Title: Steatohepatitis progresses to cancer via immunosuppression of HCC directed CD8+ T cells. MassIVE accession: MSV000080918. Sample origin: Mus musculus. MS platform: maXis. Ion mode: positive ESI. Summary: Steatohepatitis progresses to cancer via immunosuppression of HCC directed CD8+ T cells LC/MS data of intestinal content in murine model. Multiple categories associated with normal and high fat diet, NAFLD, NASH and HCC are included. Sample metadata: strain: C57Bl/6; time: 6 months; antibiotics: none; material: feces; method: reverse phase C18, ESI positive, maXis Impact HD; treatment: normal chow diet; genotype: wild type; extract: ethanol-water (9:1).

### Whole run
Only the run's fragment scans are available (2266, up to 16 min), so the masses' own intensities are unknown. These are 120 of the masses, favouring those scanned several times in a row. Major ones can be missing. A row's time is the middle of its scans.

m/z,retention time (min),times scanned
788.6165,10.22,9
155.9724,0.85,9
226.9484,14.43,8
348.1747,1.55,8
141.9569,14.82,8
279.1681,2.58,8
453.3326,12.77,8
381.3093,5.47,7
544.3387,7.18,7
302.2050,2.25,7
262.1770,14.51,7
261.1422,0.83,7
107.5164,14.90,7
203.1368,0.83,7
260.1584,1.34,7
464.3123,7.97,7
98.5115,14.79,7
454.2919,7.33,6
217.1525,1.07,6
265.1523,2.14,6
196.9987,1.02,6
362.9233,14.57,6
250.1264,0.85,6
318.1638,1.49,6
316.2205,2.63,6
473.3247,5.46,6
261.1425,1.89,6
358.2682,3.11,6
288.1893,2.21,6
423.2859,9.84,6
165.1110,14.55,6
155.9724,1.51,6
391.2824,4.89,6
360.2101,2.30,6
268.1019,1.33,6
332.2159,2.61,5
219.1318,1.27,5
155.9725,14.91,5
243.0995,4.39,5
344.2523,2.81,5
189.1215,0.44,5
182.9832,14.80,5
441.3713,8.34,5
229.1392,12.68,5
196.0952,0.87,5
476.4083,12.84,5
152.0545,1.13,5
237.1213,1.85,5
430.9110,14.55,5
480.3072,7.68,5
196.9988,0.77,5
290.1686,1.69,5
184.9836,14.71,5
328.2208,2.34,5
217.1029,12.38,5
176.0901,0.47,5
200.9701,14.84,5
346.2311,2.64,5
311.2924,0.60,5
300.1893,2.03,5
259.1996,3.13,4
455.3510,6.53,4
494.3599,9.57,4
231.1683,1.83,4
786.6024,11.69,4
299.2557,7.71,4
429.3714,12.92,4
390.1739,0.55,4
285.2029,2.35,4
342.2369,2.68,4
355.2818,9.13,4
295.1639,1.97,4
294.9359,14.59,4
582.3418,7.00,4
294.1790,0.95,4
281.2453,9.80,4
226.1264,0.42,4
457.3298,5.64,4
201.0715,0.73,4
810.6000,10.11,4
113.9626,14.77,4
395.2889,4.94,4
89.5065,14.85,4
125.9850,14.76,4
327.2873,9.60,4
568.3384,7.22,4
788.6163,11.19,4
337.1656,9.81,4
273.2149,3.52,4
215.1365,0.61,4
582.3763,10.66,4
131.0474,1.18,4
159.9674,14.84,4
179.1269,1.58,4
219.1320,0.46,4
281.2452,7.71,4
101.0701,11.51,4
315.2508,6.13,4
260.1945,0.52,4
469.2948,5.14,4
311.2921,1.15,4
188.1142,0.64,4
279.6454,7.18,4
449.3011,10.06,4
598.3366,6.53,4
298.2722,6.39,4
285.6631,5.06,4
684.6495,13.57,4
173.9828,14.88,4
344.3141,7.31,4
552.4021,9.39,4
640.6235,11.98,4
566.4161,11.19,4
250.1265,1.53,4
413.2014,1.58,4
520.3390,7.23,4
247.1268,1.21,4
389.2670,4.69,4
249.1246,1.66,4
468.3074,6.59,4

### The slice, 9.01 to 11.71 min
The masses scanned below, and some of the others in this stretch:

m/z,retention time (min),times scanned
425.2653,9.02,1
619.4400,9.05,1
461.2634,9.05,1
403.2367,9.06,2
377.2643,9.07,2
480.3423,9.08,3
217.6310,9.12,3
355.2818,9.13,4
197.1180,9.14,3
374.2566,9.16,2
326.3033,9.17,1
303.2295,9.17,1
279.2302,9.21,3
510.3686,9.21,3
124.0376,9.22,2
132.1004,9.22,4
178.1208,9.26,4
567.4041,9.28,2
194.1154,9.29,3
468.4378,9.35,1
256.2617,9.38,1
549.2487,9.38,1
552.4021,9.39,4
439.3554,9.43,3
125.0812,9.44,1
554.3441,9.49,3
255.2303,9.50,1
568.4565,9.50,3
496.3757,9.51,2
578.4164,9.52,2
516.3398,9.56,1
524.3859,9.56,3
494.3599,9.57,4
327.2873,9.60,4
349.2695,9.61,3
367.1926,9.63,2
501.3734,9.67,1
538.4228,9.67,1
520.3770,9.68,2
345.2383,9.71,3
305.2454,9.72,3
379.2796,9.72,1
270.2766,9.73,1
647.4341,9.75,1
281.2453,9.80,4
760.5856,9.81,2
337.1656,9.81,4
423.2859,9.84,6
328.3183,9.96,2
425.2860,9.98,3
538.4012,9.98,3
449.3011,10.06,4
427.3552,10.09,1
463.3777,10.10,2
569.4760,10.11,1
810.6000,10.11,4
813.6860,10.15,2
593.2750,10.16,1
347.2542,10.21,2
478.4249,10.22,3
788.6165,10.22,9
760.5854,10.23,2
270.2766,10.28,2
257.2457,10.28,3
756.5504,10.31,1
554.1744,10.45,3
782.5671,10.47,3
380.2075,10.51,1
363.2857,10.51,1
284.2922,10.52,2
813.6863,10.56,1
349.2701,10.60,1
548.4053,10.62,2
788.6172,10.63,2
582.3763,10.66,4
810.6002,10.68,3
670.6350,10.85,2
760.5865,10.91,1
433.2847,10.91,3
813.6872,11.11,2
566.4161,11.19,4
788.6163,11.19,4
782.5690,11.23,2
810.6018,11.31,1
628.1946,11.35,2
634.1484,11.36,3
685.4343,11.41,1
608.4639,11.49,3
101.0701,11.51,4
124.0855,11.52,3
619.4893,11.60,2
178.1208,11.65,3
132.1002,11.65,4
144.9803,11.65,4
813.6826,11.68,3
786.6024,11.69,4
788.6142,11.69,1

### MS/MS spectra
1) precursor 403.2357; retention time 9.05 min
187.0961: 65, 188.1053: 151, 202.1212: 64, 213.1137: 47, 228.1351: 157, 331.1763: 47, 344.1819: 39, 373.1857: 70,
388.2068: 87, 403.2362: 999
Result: Ion formula probably C26H31N2O2+. This scan alone may not settle the call.
Peaks:
188.1053 C12H14NO+
202.1212 C13H16NO+
213.1137 C14H15NO+•
228.1351 C15H18NO+
331.1763 C22H23N2O+ loss of C4H8O
373.1857 C24H25N2O2+ loss of C2H6
403.2362 precursor

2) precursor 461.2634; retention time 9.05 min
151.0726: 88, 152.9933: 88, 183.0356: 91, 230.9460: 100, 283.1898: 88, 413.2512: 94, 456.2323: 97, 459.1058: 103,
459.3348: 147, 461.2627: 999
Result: Ion formula probably C21H43NaO7P+. This ion alone may not settle the call.

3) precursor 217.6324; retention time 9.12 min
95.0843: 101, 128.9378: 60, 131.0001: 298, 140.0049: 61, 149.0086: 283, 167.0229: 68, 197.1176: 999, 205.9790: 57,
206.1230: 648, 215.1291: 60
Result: Unknown.

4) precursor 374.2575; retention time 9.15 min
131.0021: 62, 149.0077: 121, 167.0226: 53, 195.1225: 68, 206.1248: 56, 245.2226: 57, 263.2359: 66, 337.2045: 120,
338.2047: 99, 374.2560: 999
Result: No confident match or formula.

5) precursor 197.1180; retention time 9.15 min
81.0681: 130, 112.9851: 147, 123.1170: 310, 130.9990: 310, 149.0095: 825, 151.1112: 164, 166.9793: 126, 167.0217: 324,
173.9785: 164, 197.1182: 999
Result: Neutral losses: CH2O2 to 151.1112, C2H2O3 to 123.1170. By mass alone: 151.1112 C10H15O+.

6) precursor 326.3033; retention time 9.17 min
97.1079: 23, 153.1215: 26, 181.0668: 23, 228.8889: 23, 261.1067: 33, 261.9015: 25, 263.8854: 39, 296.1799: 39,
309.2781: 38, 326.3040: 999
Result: Ion formula C20H40NO2+; adduct and structure open.

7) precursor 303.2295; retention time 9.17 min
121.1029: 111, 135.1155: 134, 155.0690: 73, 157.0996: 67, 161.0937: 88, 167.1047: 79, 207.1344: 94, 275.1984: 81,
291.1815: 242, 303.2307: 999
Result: Ion formula C20H31O2+; adduct and structure open. This scan alone may not settle the call.

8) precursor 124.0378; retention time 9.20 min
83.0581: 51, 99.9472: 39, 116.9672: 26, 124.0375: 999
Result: Ion formula probably C6H6NO2+. This scan alone may not settle the call.

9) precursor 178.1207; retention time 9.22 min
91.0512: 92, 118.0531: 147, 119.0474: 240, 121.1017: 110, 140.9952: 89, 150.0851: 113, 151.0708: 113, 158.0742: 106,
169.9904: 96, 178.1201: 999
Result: Ion formula C11H16NO+; adduct and structure open. This scan alone may not settle the call.

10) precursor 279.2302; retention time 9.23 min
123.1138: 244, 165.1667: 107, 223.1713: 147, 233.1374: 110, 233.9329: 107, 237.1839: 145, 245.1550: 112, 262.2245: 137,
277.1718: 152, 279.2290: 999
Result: Ion formula probably C18H31O2+.

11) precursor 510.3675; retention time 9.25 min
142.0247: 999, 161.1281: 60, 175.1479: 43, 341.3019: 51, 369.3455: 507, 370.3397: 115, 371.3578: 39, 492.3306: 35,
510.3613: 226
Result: Tentatively CC(C)CCCC(C)C1CCC2C3CC=C4CC(OP(=O)(O)OCCN)CCC4(C)C3CCC12C or a related isomer (C29H52NO4P, [M+H]+). This scan alone may not settle the call.
Peaks:
142.0247 C2H9NO4P+
510.3613 precursor
Ranked candidates for C29H52NO4P [M+H]+:
16% CC(C)CCCC(C)C1CCC2C3CC=C4CC(OP(=O)(O)OCCN)CCC4(C)C3CCC12C
84% other

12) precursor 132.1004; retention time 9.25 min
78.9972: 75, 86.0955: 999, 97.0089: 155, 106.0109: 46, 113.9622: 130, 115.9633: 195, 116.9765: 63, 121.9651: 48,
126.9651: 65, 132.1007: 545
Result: Likely formula C6H13NO2 ([M+H]+, ion C6H14NO2+). Likely class: Carboxylic acids and derivatives. This scan alone may not settle the call.
Peaks:
86.0955 C5H12N+ loss of CH2O2
132.1007 precursor
Ranked candidates for C6H13NO2 [M+H]+:
47% Leucine, CC(C)CC(N)C(=O)O
6% Isoleucine, CCC(C)C(N)C(=O)O
47% other

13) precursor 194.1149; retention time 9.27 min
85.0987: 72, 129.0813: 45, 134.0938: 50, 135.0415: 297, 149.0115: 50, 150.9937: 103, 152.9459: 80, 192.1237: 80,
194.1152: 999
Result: Neutral losses: C3H9N to 135.0415, C2H4O2 to 134.0938.

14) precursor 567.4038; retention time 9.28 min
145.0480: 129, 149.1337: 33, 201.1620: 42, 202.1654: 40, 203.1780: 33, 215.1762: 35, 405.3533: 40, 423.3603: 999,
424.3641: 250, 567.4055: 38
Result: Ion formula probably C36H55O5+. Likely class: Prenol lipids.
Peaks:
145.0480 C6H9O4+
201.1620 C15H21+
423.3603 C30H47O+
567.4055 precursor
Ranked candidates for C36H56O6 [M+H-H2O]+:
14% CC1=C(O)C(=O)CC(OC2CC(C)(C)CC3C4=CCC5C6(C)CCC(O)C(C)(CO)C6CCC5(C)C4(C)CCC23C)O1
86% other

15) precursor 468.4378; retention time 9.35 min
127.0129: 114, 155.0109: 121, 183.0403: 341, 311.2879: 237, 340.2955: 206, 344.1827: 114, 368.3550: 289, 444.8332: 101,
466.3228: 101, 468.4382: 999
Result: Ion formula probably C29H58NO3+. This scan alone may not settle the call.

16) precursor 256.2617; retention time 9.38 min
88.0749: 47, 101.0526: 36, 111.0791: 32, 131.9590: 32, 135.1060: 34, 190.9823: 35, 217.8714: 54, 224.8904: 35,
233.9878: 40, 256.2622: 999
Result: Ion formula probably C16H34NO+. This scan alone may not settle the call.

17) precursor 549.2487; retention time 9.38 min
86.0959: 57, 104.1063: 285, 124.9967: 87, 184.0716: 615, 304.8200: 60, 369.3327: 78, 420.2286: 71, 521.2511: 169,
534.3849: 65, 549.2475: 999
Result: Neutral losses: CO to 521.2511. By mass alone: 104.1063 C5H14NO+, 86.0959 C5H12N+. Commonly read as 104.1063 (choline), though other structures fit.

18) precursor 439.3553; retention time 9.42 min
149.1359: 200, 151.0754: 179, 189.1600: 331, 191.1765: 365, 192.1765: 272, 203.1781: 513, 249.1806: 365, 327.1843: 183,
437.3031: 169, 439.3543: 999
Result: Ion formula C30H47O2+; adduct and structure open.

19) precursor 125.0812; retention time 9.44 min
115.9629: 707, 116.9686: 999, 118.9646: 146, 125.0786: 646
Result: Ion formula probably C5H9N4+. This scan alone may not settle the call.

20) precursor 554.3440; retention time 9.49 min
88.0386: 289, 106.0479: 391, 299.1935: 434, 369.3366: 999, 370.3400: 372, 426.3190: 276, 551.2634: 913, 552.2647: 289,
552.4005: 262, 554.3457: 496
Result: Ion formula C26H53NO9P+; adduct and structure open.

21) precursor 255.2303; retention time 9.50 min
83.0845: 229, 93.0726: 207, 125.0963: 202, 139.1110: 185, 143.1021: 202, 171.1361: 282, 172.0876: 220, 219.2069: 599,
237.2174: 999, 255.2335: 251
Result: Ion formula C16H31O2+; adduct and structure open.

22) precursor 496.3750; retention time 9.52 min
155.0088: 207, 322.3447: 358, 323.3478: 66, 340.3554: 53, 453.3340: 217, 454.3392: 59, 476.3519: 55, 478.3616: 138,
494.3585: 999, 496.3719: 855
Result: Ion formula C25H55NO6P+; adduct and structure open.

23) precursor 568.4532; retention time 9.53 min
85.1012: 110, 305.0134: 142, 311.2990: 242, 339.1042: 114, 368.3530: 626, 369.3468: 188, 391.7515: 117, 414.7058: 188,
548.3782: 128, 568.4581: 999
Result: By mass alone: 85.1012 C6H13+.

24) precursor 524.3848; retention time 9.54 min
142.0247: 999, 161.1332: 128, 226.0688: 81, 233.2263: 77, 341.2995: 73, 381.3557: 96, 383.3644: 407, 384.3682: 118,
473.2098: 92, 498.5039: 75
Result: Ion formula probably C30H55NO4P+.
Peaks:
142.0247 C2H9NO4P+
383.3644 C28H47+

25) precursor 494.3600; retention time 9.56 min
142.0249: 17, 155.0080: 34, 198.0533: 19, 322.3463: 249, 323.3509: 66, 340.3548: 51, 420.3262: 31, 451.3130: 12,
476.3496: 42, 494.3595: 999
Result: LPE O-20:1, C25H52NO6P, [M+H]+ (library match).
Peaks:
155.0080 C3H8O5P+
340.3548 C22H46NO+
494.3595 precursor

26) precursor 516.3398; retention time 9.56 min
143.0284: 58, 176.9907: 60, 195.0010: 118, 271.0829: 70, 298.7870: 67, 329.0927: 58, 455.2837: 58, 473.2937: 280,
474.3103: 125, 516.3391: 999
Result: Appears at about the same time as scan 25, and together they fit one molecule, C25H52NO6P, as [M+H]+ there and [M+Na]+ here. That would make the ion C25H52NNaO6P+.

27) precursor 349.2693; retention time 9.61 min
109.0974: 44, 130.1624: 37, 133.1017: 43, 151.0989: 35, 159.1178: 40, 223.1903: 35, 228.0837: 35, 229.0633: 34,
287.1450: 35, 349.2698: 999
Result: Ion formula C20H38NaO3+; adduct and structure open. This ion alone may not settle the call.

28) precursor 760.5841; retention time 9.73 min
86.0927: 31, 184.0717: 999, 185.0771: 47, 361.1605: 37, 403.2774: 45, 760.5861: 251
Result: Probably PC 34:1, C42H82NO8P, as [M+H]+.
Peaks:
184.0717 C5H15NO4P+
760.5861 precursor

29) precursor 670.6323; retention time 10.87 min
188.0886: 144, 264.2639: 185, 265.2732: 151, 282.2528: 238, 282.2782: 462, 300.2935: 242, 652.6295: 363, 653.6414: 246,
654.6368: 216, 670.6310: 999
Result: Ion formula probably C41H84NO5+.

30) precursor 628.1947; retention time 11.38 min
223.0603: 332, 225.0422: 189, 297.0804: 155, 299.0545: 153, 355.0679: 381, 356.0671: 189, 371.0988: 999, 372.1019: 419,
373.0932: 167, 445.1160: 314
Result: Likely siloxane background ion.

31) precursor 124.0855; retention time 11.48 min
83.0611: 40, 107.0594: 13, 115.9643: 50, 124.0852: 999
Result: Ion formula probably C6H10N3+. This scan alone may not settle the call.

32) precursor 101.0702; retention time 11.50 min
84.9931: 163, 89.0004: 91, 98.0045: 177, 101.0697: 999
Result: Ion formula probably C4H9N2O+. This scan alone may not settle the call.

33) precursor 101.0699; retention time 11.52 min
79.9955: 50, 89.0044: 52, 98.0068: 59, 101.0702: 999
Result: Ion formula probably C4H9N2O+. This scan alone may not settle the call.

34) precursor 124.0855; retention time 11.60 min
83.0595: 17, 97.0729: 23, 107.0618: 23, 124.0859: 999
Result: Ion formula probably C6H10N3+.

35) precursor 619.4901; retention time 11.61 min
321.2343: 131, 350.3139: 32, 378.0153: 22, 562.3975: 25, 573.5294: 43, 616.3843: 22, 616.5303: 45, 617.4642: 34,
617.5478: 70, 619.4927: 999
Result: Ion formula probably C38H67O6+. This scan alone may not settle the call.

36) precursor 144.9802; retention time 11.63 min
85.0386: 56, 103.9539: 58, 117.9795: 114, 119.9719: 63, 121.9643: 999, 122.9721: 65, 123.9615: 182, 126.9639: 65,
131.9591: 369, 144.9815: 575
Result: Likely inorganic or metal-containing ion.

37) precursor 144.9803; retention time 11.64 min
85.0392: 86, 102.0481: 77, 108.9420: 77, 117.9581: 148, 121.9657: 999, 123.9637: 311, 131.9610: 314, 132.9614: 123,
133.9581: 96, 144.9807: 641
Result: Likely inorganic or metal-containing ion.

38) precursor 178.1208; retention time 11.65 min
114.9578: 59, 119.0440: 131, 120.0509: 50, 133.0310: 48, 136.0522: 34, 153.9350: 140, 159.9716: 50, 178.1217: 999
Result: Ion formula C11H16NO+; adduct and structure open. This scan alone may not settle the call.

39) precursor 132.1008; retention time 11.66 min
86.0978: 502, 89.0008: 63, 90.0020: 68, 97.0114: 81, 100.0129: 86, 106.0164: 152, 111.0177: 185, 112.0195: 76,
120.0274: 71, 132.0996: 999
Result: Ion formula C6H14NO2+; adduct and structure open.

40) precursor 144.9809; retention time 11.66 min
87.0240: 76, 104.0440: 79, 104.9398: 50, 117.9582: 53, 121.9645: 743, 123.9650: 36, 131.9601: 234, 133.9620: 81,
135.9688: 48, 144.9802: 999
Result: Likely inorganic or metal-containing ion.

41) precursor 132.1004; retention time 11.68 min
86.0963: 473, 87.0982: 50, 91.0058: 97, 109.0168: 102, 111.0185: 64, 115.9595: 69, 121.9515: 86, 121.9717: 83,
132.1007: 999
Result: Likely formula C6H13NO2 ([M+H]+, ion C6H14NO2+).

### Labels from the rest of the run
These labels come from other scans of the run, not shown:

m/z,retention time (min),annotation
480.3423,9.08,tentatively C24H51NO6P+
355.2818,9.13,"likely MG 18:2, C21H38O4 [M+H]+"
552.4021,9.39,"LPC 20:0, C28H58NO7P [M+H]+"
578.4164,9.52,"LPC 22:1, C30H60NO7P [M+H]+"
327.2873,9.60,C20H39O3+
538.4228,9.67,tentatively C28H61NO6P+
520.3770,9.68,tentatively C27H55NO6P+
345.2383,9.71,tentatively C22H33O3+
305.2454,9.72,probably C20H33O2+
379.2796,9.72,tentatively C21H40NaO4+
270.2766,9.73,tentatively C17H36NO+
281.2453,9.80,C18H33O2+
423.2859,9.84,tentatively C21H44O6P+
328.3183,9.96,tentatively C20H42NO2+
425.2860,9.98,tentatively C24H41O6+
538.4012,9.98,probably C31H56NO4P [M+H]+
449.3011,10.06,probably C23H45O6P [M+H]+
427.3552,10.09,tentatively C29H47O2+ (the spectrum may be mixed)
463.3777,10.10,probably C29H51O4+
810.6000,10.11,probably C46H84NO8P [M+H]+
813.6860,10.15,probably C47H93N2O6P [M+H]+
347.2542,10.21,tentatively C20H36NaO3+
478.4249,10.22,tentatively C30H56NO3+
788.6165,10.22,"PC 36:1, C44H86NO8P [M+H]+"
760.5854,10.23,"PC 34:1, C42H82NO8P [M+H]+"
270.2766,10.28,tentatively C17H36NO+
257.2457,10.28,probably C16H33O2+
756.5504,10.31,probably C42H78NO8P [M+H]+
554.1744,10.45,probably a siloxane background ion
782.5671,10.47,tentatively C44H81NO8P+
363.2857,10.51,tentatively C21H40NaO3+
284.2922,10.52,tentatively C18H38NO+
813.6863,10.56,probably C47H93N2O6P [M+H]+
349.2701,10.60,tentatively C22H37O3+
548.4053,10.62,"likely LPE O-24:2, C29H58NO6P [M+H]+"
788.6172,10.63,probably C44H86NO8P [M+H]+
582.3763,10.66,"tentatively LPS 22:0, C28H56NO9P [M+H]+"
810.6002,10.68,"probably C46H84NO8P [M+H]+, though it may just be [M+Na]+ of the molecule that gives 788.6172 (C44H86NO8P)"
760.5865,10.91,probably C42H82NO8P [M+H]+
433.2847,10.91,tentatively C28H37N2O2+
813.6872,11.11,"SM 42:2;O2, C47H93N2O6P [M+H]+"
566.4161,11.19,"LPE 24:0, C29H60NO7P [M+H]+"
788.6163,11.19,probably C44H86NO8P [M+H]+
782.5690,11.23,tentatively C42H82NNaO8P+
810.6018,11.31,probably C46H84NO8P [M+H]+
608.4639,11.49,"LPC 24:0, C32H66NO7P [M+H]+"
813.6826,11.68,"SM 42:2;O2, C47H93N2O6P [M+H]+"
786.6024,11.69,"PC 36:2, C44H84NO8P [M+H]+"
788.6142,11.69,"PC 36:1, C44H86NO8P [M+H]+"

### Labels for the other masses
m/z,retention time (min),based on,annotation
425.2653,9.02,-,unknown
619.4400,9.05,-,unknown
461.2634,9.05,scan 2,tentatively C21H43NaO7P+
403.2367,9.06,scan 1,tentatively C26H31N2O2+
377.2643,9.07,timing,probably [M+Na]+ of the molecule that gives 355.2818 (likely MG 18:2)
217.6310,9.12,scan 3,unknown
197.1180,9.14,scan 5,unknown
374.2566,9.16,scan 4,unknown
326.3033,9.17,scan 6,probably C20H40NO2+
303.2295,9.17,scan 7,probably C20H31O2+
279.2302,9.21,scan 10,tentatively C18H31O2+
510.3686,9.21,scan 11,"tentatively CC(C)CCCC(C)C1CCC2C3CC=C4CC(OP(=O)(O)OCCN)CCC4(C)C3CCC12C or an isomer, C29H52NO4P [M+H]+"
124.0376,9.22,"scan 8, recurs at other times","tentatively C6H6NO2+ (perhaps background, or a peak's tail)"
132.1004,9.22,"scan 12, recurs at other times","probably C6H13NO2 [M+H]+ (perhaps background, or a peak's tail)"
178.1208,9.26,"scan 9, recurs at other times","probably C11H16NO+ (perhaps background, or a peak's tail)"
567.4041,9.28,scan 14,tentatively C36H55O5+
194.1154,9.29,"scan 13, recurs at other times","unknown (perhaps background, or a peak's tail)"
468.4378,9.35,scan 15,tentatively C29H58NO3+
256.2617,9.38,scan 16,tentatively C16H34NO+
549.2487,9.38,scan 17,unknown
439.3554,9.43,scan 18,probably C30H47O2+
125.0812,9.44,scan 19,tentatively C5H9N4+
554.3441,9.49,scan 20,probably C26H53NO9P+
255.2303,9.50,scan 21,probably C16H31O2+
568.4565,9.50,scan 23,unknown
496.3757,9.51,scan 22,probably C25H55NO6P+
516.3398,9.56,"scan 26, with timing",probably [M+Na]+ of the molecule that gives 494.3599 (putatively LPE O-20:1)
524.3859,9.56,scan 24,tentatively C30H55NO4P+
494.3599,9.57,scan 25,"putatively LPE O-20:1, C25H52NO6P [M+H]+"
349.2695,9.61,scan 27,probably C20H38NaO3+
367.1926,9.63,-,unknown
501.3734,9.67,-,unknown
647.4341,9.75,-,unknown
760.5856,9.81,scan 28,"likely PC 34:1, C42H82NO8P [M+H]+"
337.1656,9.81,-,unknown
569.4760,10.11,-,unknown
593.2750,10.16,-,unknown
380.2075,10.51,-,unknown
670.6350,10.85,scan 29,tentatively C41H84NO5+
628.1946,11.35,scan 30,probably a siloxane background ion
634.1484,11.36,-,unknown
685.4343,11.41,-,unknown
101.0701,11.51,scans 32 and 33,tentatively C4H9N2O+
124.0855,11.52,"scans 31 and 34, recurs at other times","tentatively C6H10N3+ (perhaps background, or a peak's tail)"
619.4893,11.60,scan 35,tentatively C38H67O6+
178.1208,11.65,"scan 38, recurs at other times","probably C11H16NO+ (perhaps background, or a peak's tail)"
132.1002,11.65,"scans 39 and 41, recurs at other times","probably C6H13NO2 [M+H]+ (perhaps background, or a peak's tail)"
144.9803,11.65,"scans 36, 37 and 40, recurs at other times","probably an inorganic or metal-containing ion (perhaps background, or a peak's tail)"

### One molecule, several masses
- At 9.13 min, 2 masses probably come from one molecule, likely MG 18:2 (C21H38O4): 355.2818 [M+H]+ and 377.2643 [M+Na]+.
- At 9.57 min, 2 masses probably come from one molecule, putatively LPE O-20:1 (C25H52NO6P): 494.3599 [M+H]+ and 516.3398 [M+Na]+.